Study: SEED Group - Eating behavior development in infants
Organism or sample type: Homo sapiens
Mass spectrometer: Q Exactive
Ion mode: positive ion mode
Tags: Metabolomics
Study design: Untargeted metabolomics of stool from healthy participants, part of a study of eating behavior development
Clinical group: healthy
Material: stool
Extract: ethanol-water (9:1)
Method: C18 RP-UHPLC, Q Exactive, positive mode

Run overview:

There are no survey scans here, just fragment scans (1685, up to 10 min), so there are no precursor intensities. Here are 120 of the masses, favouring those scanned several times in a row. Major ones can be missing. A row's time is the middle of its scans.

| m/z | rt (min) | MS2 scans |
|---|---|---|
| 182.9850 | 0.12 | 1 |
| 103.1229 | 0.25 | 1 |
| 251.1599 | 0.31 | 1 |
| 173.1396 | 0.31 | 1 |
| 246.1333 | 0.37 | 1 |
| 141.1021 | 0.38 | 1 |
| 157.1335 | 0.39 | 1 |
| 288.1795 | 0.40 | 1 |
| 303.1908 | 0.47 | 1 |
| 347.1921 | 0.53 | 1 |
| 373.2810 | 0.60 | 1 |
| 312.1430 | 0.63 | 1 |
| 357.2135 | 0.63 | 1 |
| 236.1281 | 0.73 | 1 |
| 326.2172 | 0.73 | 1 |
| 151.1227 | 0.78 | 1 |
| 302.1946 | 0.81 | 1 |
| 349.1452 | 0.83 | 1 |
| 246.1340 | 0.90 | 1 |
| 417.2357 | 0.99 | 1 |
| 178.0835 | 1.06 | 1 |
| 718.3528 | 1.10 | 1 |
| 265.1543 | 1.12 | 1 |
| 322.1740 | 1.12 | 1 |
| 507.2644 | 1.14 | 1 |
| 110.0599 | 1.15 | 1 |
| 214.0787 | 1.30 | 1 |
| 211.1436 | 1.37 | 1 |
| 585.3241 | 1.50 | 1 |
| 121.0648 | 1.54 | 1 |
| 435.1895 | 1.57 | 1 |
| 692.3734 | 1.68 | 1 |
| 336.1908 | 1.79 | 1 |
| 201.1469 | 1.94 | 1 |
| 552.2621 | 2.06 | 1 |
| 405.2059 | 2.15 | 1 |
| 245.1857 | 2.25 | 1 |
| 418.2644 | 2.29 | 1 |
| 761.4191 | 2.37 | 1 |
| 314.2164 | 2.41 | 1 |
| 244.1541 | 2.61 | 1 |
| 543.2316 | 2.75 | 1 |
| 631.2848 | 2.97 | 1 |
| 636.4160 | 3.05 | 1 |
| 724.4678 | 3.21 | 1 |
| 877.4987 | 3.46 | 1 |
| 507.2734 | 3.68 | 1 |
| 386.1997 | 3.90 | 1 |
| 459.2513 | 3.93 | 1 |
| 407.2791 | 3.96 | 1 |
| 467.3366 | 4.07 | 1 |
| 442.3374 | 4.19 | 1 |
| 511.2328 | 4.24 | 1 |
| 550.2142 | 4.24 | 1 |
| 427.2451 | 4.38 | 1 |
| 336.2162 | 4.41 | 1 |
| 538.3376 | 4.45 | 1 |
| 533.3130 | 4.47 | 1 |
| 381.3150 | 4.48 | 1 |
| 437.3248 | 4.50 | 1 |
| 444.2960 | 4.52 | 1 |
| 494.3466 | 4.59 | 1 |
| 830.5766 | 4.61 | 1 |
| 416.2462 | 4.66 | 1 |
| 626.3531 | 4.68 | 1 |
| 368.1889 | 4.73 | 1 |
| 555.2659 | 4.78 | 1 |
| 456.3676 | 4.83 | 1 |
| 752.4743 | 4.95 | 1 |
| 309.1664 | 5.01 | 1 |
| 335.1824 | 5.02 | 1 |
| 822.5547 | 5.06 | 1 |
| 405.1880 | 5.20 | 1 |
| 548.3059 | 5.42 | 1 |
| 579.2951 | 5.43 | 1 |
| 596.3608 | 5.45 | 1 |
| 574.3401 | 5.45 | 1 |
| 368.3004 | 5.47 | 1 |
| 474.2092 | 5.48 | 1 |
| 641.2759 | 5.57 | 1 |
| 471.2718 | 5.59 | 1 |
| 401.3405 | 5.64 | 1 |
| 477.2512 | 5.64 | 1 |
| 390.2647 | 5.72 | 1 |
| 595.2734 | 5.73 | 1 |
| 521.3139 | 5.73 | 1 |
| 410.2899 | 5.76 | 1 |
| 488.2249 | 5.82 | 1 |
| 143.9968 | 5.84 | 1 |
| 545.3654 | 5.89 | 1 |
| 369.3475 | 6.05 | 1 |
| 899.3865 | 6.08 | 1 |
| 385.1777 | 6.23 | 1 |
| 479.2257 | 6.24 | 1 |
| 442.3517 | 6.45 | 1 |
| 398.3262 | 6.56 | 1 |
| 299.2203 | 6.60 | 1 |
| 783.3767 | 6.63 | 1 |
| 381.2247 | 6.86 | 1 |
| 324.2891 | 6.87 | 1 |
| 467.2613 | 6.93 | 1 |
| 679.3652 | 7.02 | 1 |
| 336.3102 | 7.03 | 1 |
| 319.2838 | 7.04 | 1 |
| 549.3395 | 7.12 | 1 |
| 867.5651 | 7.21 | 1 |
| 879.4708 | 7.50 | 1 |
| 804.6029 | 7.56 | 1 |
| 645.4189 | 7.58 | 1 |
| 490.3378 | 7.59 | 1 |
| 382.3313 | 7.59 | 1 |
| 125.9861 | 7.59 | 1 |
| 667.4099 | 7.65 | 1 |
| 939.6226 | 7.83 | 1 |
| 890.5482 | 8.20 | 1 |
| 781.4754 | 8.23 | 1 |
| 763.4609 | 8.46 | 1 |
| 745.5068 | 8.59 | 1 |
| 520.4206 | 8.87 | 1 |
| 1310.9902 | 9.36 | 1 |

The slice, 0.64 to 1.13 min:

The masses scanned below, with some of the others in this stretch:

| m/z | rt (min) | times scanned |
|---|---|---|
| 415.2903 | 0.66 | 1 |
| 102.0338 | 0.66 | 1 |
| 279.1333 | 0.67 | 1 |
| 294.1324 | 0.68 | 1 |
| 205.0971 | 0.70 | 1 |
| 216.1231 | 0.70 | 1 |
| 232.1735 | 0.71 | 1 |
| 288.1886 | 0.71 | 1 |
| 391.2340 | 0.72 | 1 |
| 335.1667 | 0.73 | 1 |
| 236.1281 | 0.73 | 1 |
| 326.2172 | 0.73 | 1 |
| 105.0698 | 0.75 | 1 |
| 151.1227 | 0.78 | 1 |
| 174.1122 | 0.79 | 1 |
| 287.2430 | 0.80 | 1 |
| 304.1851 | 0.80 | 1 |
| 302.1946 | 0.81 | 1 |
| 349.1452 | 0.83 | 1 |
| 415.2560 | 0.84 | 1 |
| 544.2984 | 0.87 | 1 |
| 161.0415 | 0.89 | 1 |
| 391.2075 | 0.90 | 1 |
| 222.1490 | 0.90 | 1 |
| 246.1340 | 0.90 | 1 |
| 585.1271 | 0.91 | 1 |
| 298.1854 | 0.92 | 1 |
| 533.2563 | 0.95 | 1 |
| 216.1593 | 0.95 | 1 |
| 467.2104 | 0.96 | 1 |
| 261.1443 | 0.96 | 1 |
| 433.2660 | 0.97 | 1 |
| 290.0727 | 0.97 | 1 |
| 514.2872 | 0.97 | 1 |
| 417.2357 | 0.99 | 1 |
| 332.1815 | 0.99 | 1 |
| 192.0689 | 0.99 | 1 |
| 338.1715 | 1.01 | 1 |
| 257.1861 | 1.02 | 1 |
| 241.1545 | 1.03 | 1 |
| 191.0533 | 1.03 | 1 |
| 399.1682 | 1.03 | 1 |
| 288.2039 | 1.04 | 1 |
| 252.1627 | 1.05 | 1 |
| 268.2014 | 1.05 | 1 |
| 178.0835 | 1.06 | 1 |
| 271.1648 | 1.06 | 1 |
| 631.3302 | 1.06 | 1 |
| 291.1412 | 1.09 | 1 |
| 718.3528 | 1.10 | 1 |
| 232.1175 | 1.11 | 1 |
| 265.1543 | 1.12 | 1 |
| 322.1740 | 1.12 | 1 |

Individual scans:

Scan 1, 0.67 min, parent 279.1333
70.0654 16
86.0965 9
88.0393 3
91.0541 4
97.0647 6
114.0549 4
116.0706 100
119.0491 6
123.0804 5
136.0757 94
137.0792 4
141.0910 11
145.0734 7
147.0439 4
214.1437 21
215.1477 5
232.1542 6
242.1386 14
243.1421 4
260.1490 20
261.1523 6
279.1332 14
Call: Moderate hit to tyrosyl-proline, NC(Cc1ccc(O)cc1)C(=O)N1CCCC1C(=O)O; C14H18N2O4 as [M+H]+. The formula is firmer than the structure.
Peak assignments: 70.0654: C4H8N+ | 86.0965: C5H12N+ | 91.0541: C7H7+ | 114.0549: C5H8NO2+ | 116.0706: C5H10NO2+ | 119.0491: C8H7O+ | 136.0757: C8H10NO+ | 147.0439: C9H7O2+ | 279.1332: C14H19N2O4+ (precursor)

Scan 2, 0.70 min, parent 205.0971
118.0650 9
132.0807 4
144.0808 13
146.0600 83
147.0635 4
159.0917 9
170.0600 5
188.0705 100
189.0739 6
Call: [M+H]+, C11H12N2O2, NC(Cc1c[nH]c2ccccc12)C(=O)O, Tryptophan [level 2] Alternative with the same formula: O=C(O)CNCc1c[nH]c2ccccc12.
Peak assignments: 118.0650: C8H8N+ (loss of C3H5NO2) | 132.0807: C9H10N+ (loss of C2H3NO2) | 144.0808: C10H10N+ (loss of CH3NO2) | 146.0600: C9H8NO+ (loss of C2H5NO) | 159.0917: C10H11N2+ (loss of CH2O2) | 170.0600: C11H8NO+ (loss of H2O + NH3) | 188.0705: C11H10NO2+ (loss of NH3)

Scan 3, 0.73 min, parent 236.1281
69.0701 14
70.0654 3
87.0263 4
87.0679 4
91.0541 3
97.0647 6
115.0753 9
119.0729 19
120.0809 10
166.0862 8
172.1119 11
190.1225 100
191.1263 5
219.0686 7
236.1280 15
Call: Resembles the [M+H]+ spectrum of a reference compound (CC(CO)NC(Cc1ccccc1)C(=O)O, m/z 224.1281); the precursor differs by +C. Formula C13H17NO3, [M+H]+. Treat the relationship as a lead only.
Peak assignments: 115.0753: C6H11O2+ | 120.0809: C8H10N+ | 166.0862: C9H12NO2+ (loss of C4H6O) | 172.1119: C12H14N+ (loss of CH2O2 + H2O) | 190.1225: C12H16NO+ (loss of CH2O2) | 236.1280: C13H18NO3+ (precursor)

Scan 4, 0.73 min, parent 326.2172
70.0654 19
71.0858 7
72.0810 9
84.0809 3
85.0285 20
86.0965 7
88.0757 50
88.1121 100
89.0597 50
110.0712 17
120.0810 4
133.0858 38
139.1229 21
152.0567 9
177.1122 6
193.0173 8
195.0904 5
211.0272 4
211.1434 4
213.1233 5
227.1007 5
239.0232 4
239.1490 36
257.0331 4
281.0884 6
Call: Composition C14H32NO7+; not identified further. Another ion of the same compound would help confirm this.
Peak assignments: 70.0654: C4H8N+ | 71.0858: C5H11+ | 72.0810: C4H10N+ | 85.0285: C4H5O2+ | 86.0965: C5H12N+ | 88.0757: C4H10NO+ | 88.1121: C5H14N+ | 89.0597: C4H9O2+ | 120.0810: C8H10N+ | 133.0858: C6H13O3+ | 177.1122: C8H17O4+ | 239.1490: C10H23O6+ (loss of C4H9NO)

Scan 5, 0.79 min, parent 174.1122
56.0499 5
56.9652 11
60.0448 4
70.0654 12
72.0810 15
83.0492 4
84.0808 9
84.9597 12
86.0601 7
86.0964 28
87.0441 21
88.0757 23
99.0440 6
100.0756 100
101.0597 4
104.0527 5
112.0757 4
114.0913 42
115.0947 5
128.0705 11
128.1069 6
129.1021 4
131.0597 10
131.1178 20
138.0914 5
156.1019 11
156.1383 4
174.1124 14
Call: Ion C8H16NO3+, likely [M+H]+ of C8H15NO3; structure open.
Peak assignments: 56.0499: C3H6N+ | 60.0448: C2H6NO+ | 70.0654: C4H8N+ | 72.0810: C4H10N+ | 83.0492: C5H7O+ (loss of C3H9NO2) | 84.0808: C5H10N+ (loss of C3H6O3) | 86.0601: C4H8NO+ (loss of C4H8O2) | 86.0964: C5H12N+ (loss of C3H4O3) | 87.0441: C4H7O2+ (loss of C4H9NO) | 88.0757: C4H10NO+ (loss of C4H6O2) | 99.0440: C5H7O2+ (loss of C3H9NO) | 100.0756: C5H10NO+ (loss of C3H6O2) | 101.0597: C5H9O2+ (loss of C3H7NO) | 112.0757: C6H10NO+ (loss of C2H6O2) | 114.0913: C6H12NO+ (loss of C2H4O2) | 128.0705: C6H10NO2+ (loss of C2H6O) | 128.1069: C7H14NO+ (loss of CH2O2) | 138.0914: C8H12NO+ (loss of 2 H2O) | 156.1019: C8H14NO2+ (loss of H2O) | 174.1124: C8H16NO3+ (precursor)

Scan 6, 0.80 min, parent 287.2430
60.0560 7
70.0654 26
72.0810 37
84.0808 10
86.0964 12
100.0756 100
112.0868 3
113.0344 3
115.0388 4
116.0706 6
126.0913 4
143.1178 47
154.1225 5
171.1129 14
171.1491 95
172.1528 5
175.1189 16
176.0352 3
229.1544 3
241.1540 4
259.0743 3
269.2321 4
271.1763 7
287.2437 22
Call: Ion C14H31N4O2+, likely [M+H]+ of C14H30N4O2; structure open.
Peak assignments: 70.0654: C4H8N+ | 72.0810: C4H10N+ | 84.0808: C5H10N+ | 86.0964: C5H12N+ | 100.0756: C5H10NO+ | 116.0706: C5H10NO2+ | 143.1178: C7H15N2O+ | 154.1225: C9H16NO+ | 171.1129: C8H15N2O2+ | 171.1491: C9H19N2O+ | 175.1189: C6H15N4O2+ | 287.2437: C14H31N4O2+ (precursor)
Structure candidates for C14H30N4O2 [M+H]+, most likely first: 0.41 N1,N12-Diacetylspermine, CC(=O)NCCCNCCCCNCCCNC(C)=O | 0.04 CC(=O)N(CCCN)CCCCN(CCCN)C(C)=O | 0.55 none of these

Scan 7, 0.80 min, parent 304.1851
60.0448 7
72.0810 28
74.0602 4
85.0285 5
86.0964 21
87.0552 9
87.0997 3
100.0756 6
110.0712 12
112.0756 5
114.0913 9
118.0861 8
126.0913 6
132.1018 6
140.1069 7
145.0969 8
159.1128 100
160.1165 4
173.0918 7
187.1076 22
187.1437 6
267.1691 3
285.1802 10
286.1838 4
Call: Ion C13H26N3O5+, likely [M+H]+ of C13H25N3O5; structure open.
Peak assignments: 60.0448: C2H6NO+ | 72.0810: C4H10N+ | 74.0602: C3H8NO+ | 85.0285: C4H5O2+ | 86.0964: C5H12N+ | 87.0552: C3H7N2O+ | 100.0756: C5H10NO+ | 110.0712: C5H8N3+ | 112.0756: C6H10NO+ | 114.0913: C6H12NO+ | 118.0861: C5H12NO2+ | 126.0913: C7H12NO+ | 132.1018: C6H14NO2+ | 140.1069: C8H14NO+ | 145.0969: C6H13N2O2+ | 159.1128: C7H15N2O2+ | 173.0918: C7H13N2O3+ | 187.1076: C8H15N2O3+ | 187.1437: C9H19N2O2+
Structure candidates for C13H25N3O5 [M+H]+, most likely first: 0.28 Thr-Ala-Ile, CCC(C)C(NC(=O)C(C)NC(=O)C(N)C(C)O)C(=O)O | 0.05 Ser-Val-Val, CC(C)C(NC(=O)C(NC(=O)C(N)CO)C(C)C)C(=O)O | 0.03 Thr-Ala-Leu, CC(C)CC(NC(=O)C(C)NC(=O)C(N)C(C)O)C(=O)O | 0.64 none of these

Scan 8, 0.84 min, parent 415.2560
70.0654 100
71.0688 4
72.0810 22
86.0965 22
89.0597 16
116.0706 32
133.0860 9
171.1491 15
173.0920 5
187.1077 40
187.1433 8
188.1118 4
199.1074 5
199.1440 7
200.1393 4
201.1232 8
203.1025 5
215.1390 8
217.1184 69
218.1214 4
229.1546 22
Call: Ion C19H35N4O6+, likely [M+H]+ of C19H34N4O6; structure open.
Peak assignments: 70.0654: C4H8N+ | 72.0810: C4H10N+ | 86.0965: C5H12N+ | 89.0597: C4H9O2+ | 116.0706: C5H10NO2+ | 133.0860: C6H13O3+ | 171.1491: C9H19N2O+ | 173.0920: C7H13N2O3+ | 187.1077: C8H15N2O3+ | 187.1433: C9H19N2O2+ | 199.1074: C9H15N2O3+ | 199.1440: C10H19N2O2+ | 201.1232: C9H17N2O3+ | 203.1025: C8H15N2O4+ | 215.1390: C10H19N2O3+ | 217.1184: C9H17N2O4+ | 229.1546: C11H21N2O3+

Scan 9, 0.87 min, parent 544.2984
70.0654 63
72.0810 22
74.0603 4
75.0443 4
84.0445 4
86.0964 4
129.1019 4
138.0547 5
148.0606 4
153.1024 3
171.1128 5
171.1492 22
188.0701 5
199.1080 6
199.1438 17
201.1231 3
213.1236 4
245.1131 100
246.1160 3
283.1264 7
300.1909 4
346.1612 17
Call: Ion C24H42N5O9+, likely [M+H]+ of C24H41N5O9; structure open.
Peak assignments: 70.0654: C4H8N+ | 72.0810: C4H10N+ | 74.0603: C3H8NO+ | 75.0443: C3H7O2+ | 138.0547: C7H8NO2+ | 148.0606: C5H10NO4+ | 171.1128: C8H15N2O2+ | 171.1492: C9H19N2O+ | 188.0701: C11H10NO2+ | 199.1080: C9H15N2O3+ | 199.1438: C10H19N2O2+ | 245.1131: C10H17N2O5+ | 346.1612: C14H24N3O7+
Structure candidates for C24H41N5O9 [M+H]+, most likely first: 0.16 CC(C)C(N)C(=O)NC(C(=O)NC(C(=O)N1CCCC1C(=O)NC(CCC(=O)O)C(=O)O)C(C)O)C(C)C (in silico) | 0.84 none of these

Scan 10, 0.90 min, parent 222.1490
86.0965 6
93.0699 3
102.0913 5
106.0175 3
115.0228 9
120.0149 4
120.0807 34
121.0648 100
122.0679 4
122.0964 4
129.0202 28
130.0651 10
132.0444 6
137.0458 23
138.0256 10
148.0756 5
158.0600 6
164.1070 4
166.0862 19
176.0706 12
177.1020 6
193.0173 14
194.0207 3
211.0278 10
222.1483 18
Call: Composition C13H20NO2+; not identified further.
Peak assignments: 86.0965: C5H12N+ | 102.0913: C5H12NO+ | 120.0807: C8H10N+ | 121.0648: C8H9O+ | 122.0964: C8H12N+ | 148.0756: C9H10NO+ (loss of C4H10O) | 164.1070: C10H14NO+ (loss of C3H6O) | 166.0862: C9H12NO2+ (loss of C4H8) | 222.1483: C13H20NO2+ (precursor)

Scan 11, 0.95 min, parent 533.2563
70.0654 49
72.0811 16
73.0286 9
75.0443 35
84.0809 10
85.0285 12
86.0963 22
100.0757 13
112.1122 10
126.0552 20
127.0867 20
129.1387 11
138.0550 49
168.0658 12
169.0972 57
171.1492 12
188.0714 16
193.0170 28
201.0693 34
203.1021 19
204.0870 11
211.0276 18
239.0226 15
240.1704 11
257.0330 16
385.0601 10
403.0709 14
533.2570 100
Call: Fragments with one fitting formula: 171.1492 C9H19N2O+, 169.0972 C8H13N2O2+, 168.0658 C8H10NO3+, 138.0550 C7H8NO2+, 129.1387 C7H17N2+, 127.0867 C6H11N2O+, 126.0552 C6H8NO2+, 112.1122 C7H14N+, 100.0757 C5H10NO+, 86.0963 C5H12N+, 85.0285 C4H5O2+, 84.0809 C5H10N+, 75.0443 C3H7O2+, 73.0286 C3H5O2+, 72.0811 C4H10N+, 70.0654 C4H8N+.

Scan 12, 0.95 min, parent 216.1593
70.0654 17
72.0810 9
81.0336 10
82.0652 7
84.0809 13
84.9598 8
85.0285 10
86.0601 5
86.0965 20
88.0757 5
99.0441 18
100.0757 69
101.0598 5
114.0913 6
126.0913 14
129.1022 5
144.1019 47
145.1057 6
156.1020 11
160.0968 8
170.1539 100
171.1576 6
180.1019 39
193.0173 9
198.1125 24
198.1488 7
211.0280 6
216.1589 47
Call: Ion C11H22NO3+, likely [M+H]+ of C11H21NO3; structure open.
Peak assignments: 70.0654: C4H8N+ | 72.0810: C4H10N+ | 81.0336: C5H5O+ | 82.0652: C5H8N+ | 84.0809: C5H10N+ | 85.0285: C4H5O2+ | 86.0601: C4H8NO+ | 86.0965: C5H12N+ | 88.0757: C4H10NO+ | 99.0441: C5H7O2+ | 100.0757: C5H10NO+ | 101.0598: C5H9O2+ | 114.0913: C6H12NO+ | 126.0913: C7H12NO+ (loss of C4H10O2) | 144.1019: C7H14NO2+ (loss of C4H8O) | 156.1020: C8H14NO2+ (loss of C3H8O) | 160.0968: C7H14NO3+ (loss of C4H8) | 170.1539: C10H20NO+ (loss of CH2O2) | 198.1488: C11H20NO2+ (loss of H2O) | 216.1589: C11H22NO3+ (precursor)
Structure candidates for C11H21NO3 [M+H]+, most likely first: 0.07 CC(=O)CC(C)NC(CC(C)C)C(=O)O | 0.04 CCC(C)C(NC(C)CC(C)=O)C(=O)O | 0.89 none of these

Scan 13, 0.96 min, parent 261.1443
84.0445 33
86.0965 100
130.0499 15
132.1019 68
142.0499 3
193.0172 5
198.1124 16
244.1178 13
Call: Putatively gamma-Glutamylleucine (C11H20N2O5, [M+H]+): CC(C)CC(NC(=O)CCC(N)C(=O)O)C(=O)O Stereochemistry is not determined.
Peak assignments: 84.0445: C4H6NO+ | 86.0965: C5H12N+ | 130.0499: C5H8NO3+ | 132.1019: C6H14NO2+ | 142.0499: C6H8NO3+ | 198.1124: C10H16NO3+ (loss of CH5NO2) | 244.1178: C11H18NO5+ (loss of NH3)

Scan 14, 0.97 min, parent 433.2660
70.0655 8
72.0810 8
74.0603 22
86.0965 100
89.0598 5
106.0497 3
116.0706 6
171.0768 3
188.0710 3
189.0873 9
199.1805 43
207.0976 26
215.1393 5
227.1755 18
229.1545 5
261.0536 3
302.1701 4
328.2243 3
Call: Ion C19H37N4O7+, likely [M+H]+ of C19H36N4O7; structure open.
Peak assignments: 70.0655: C4H8N+ | 72.0810: C4H10N+ | 74.0603: C3H8NO+ | 86.0965: C5H12N+ | 89.0598: C4H9O2+ | 116.0706: C5H10NO2+ | 189.0873: C7H13N2O4+ | 199.1805: C11H23N2O+ | 207.0976: C7H15N2O5+ | 215.1393: C10H19N2O3+ | 227.1755: C12H23N2O2+ | 229.1545: C11H21N2O3+ | 302.1701: C13H24N3O5+

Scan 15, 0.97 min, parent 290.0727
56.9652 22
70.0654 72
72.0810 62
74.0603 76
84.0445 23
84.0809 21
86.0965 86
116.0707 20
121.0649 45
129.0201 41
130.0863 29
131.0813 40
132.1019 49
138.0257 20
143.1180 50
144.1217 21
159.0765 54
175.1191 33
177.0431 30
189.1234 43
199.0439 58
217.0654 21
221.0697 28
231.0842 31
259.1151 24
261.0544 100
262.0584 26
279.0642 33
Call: Fragments with one fitting formula: 131.0813 C5H11N2O2+, 86.0965 C5H12N+, 84.0809 C5H10N+, 84.0445 C4H6NO+, 74.0603 C3H8NO+, 72.0810 C4H10N+, 70.0654 C4H8N+.

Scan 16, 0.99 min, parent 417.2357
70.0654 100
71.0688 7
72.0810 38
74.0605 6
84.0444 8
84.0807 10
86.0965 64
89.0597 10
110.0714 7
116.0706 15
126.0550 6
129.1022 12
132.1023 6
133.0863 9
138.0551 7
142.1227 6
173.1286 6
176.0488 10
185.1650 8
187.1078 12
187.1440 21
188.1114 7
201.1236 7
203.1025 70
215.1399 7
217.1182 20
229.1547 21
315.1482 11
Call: Ion C18H33N4O7+, likely [M+H]+ of C18H32N4O7; structure open.
Peak assignments: 70.0654: C4H8N+ | 72.0810: C4H10N+ | 74.0605: C3H8NO+ | 84.0444: C4H6NO+ | 84.0807: C5H10N+ | 86.0965: C5H12N+ | 89.0597: C4H9O2+ | 110.0714: C5H8N3+ | 116.0706: C5H10NO2+ | 126.0550: C6H8NO2+ | 129.1022: C6H13N2O+ | 132.1023: C6H14NO2+ | 133.0863: C6H13O3+ | 138.0551: C7H8NO2+ | 142.1227: C8H16NO+ | 173.1286: C8H17N2O2+ | 185.1650: C10H21N2O+ | 187.1078: C8H15N2O3+ | 187.1440: C9H19N2O2+ | 201.1236: C9H17N2O3+ | 203.1025: C8H15N2O4+ | 215.1399: C10H19N2O3+ | 217.1182: C9H17N2O4+ | 229.1547: C11H21N2O3+

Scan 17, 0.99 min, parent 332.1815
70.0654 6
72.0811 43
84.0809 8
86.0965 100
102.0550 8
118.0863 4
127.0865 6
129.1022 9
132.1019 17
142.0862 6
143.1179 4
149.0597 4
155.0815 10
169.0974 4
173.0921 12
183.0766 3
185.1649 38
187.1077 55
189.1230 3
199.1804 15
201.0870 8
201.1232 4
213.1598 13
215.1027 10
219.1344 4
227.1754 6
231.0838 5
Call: Ion C14H26N3O6+, likely [M+H]+ of C14H25N3O6; structure open.
Peak assignments: 70.0654: C4H8N+ | 72.0811: C4H10N+ | 84.0809: C5H10N+ | 86.0965: C5H12N+ | 102.0550: C4H8NO2+ | 127.0865: C6H11N2O+ | 129.1022: C6H13N2O+ | 132.1019: C6H14NO2+ | 142.0862: C7H12NO2+ | 149.0597: C9H9O2+ | 155.0815: C7H11N2O2+ | 169.0974: C8H13N2O2+ | 173.0921: C7H13N2O3+ | 185.1649: C10H21N2O+ | 187.1077: C8H15N2O3+ | 199.1804: C11H23N2O+ | 201.0870: C8H13N2O4+ | 201.1232: C9H17N2O3+ | 213.1598: C11H21N2O2+ | 215.1027: C9H15N2O4+ | 219.1344: C9H19N2O4+ | 227.1754: C12H23N2O2+

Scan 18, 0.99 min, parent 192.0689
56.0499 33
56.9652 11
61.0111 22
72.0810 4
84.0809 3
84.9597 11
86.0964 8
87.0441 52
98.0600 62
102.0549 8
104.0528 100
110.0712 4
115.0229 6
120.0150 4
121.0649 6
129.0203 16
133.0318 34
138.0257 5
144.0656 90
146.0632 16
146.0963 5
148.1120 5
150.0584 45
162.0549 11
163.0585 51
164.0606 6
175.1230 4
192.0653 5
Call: Tentative: N-acetyl-dl-methionine (C7H13NO3S, [M+H]+), CSCCC(N=C(C)O)C(=O)O, or a close isomer. The isomer CCCC(=O)NC(CS)C(=O)O fits about as well.
Peak assignments: 56.0499: C3H6N+ | 61.0111: C2H5S+ | 98.0600: C5H8NO+ (loss of C2H6O2S) | 102.0549: C4H8NO2+ (loss of C3H6OS) | 104.0528: C4H10NS+ (loss of C3H4O3) | 133.0318: C5H9O2S+ (loss of C2H5NO) | 144.0656: C6H10NO3+ (loss of CH4S) | 146.0632: C6H12NOS+ (loss of CH2O2) | 150.0584: C5H12NO2S+ (loss of C2H2O)

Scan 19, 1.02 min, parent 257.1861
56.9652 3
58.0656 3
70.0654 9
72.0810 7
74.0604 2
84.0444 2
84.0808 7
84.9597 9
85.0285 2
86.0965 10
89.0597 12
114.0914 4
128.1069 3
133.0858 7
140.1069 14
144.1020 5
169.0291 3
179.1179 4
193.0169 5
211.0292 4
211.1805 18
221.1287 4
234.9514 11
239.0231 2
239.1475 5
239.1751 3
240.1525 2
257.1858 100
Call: Composition C13H25N2O3+; not identified further. Another ion of the same compound would help confirm this.
Peak assignments: 58.0656: C3H8N+ | 70.0654: C4H8N+ | 72.0810: C4H10N+ | 74.0604: C3H8NO+ | 84.0444: C4H6NO+ | 84.0808: C5H10N+ | 85.0285: C4H5O2+ | 86.0965: C5H12N+ | 114.0914: C6H12NO+ | 128.1069: C7H14NO+ | 140.1069: C8H14NO+ | 144.1020: C7H14NO2+ | 179.1179: C10H15N2O+ | 211.1805: C12H23N2O+ (loss of CH2O2) | 239.1751: C13H23N2O2+ (loss of H2O) | 257.1858: C13H25N2O3+ (precursor)

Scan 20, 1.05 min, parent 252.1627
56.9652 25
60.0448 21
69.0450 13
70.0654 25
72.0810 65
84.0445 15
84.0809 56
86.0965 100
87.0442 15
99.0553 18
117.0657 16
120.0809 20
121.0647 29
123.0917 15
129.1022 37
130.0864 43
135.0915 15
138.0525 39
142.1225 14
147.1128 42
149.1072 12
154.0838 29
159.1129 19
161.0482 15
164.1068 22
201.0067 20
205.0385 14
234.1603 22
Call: Fragments with one fitting formula: 86.0965 C5H12N+, 72.0810 C4H10N+, 60.0448 C2H6NO+.

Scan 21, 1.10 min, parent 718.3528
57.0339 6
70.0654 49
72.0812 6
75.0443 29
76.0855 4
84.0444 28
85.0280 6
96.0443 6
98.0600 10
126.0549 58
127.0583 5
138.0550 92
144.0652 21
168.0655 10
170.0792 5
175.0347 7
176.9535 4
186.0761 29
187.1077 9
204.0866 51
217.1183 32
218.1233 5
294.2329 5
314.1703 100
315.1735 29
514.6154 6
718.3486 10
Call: Fragments with one fitting formula: 168.0655 C8H10NO3+, 144.0652 C6H10NO3+, 138.0550 C7H8NO2+, 126.0549 C6H8NO2+, 98.0600 C5H8NO+, 96.0443 C5H6NO+, 85.0280 C4H5O2+, 84.0444 C4H6NO+, 75.0443 C3H7O2+, 72.0812 C4H10N+, 70.0654 C4H8N+, 57.0339 C3H5O+.

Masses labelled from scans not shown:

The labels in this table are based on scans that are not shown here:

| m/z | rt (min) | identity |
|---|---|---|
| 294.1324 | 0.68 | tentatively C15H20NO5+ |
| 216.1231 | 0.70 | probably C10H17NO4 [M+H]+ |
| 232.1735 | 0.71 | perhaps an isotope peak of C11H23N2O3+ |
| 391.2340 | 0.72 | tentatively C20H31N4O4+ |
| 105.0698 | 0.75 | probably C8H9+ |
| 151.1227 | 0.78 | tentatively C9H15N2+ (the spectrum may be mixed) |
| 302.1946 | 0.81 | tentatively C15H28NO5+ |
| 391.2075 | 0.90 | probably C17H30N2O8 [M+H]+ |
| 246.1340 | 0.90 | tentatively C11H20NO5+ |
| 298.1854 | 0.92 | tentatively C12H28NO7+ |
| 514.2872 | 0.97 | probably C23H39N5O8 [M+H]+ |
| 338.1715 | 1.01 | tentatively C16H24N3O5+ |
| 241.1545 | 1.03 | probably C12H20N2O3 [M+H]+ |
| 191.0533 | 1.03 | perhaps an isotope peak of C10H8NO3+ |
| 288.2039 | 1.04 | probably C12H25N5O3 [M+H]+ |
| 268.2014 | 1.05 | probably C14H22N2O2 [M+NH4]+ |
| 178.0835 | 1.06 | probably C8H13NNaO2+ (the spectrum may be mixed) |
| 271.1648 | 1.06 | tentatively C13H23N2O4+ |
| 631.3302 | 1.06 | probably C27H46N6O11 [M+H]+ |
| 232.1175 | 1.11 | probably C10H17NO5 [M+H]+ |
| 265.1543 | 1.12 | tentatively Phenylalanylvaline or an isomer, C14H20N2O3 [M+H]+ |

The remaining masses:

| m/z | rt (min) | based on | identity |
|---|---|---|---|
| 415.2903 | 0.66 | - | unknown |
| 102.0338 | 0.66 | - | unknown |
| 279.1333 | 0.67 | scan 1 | tentatively tyrosyl-proline or an isomer, C14H18N2O4 [M+H]+ |
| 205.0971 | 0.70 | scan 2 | putatively Tryptophan or an isomer, C11H12N2O2 [M+H]+ |
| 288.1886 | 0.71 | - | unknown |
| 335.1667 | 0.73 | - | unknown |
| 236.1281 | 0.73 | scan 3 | probably C13H17NO3 [M+H]+ |
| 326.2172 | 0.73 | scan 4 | probably C14H32NO7+ |
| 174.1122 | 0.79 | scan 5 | probably C8H15NO3 [M+H]+ |
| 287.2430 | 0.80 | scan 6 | probably C14H30N4O2 [M+H]+ |
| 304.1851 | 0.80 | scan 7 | probably C13H25N3O5 [M+H]+ |
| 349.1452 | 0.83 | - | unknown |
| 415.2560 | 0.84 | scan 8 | probably C19H34N4O6 [M+H]+ |
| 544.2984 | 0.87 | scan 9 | probably C24H41N5O9 [M+H]+ |
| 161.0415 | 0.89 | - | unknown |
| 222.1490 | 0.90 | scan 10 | C13H20NO2+ |
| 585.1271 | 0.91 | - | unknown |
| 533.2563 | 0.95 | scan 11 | unknown |
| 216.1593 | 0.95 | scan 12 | probably C11H21NO3 [M+H]+ |
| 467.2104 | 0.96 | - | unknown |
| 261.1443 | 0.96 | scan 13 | putatively gamma-Glutamylleucine or an isomer, C11H20N2O5 [M+H]+ |
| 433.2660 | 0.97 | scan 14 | probably C19H36N4O7 [M+H]+ |
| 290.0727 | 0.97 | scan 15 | unknown |
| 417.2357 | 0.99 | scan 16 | probably C18H32N4O7 [M+H]+ |
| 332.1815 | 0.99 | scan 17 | probably C14H25N3O6 [M+H]+ |
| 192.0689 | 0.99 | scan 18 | tentatively N-acetyl-dl-methionine or an isomer, C7H13NO3S [M+H]+ |
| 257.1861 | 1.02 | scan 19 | probably C13H25N2O3+ |
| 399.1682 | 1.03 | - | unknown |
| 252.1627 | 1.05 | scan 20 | unknown |
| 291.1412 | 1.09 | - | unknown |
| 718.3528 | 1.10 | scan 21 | unknown |
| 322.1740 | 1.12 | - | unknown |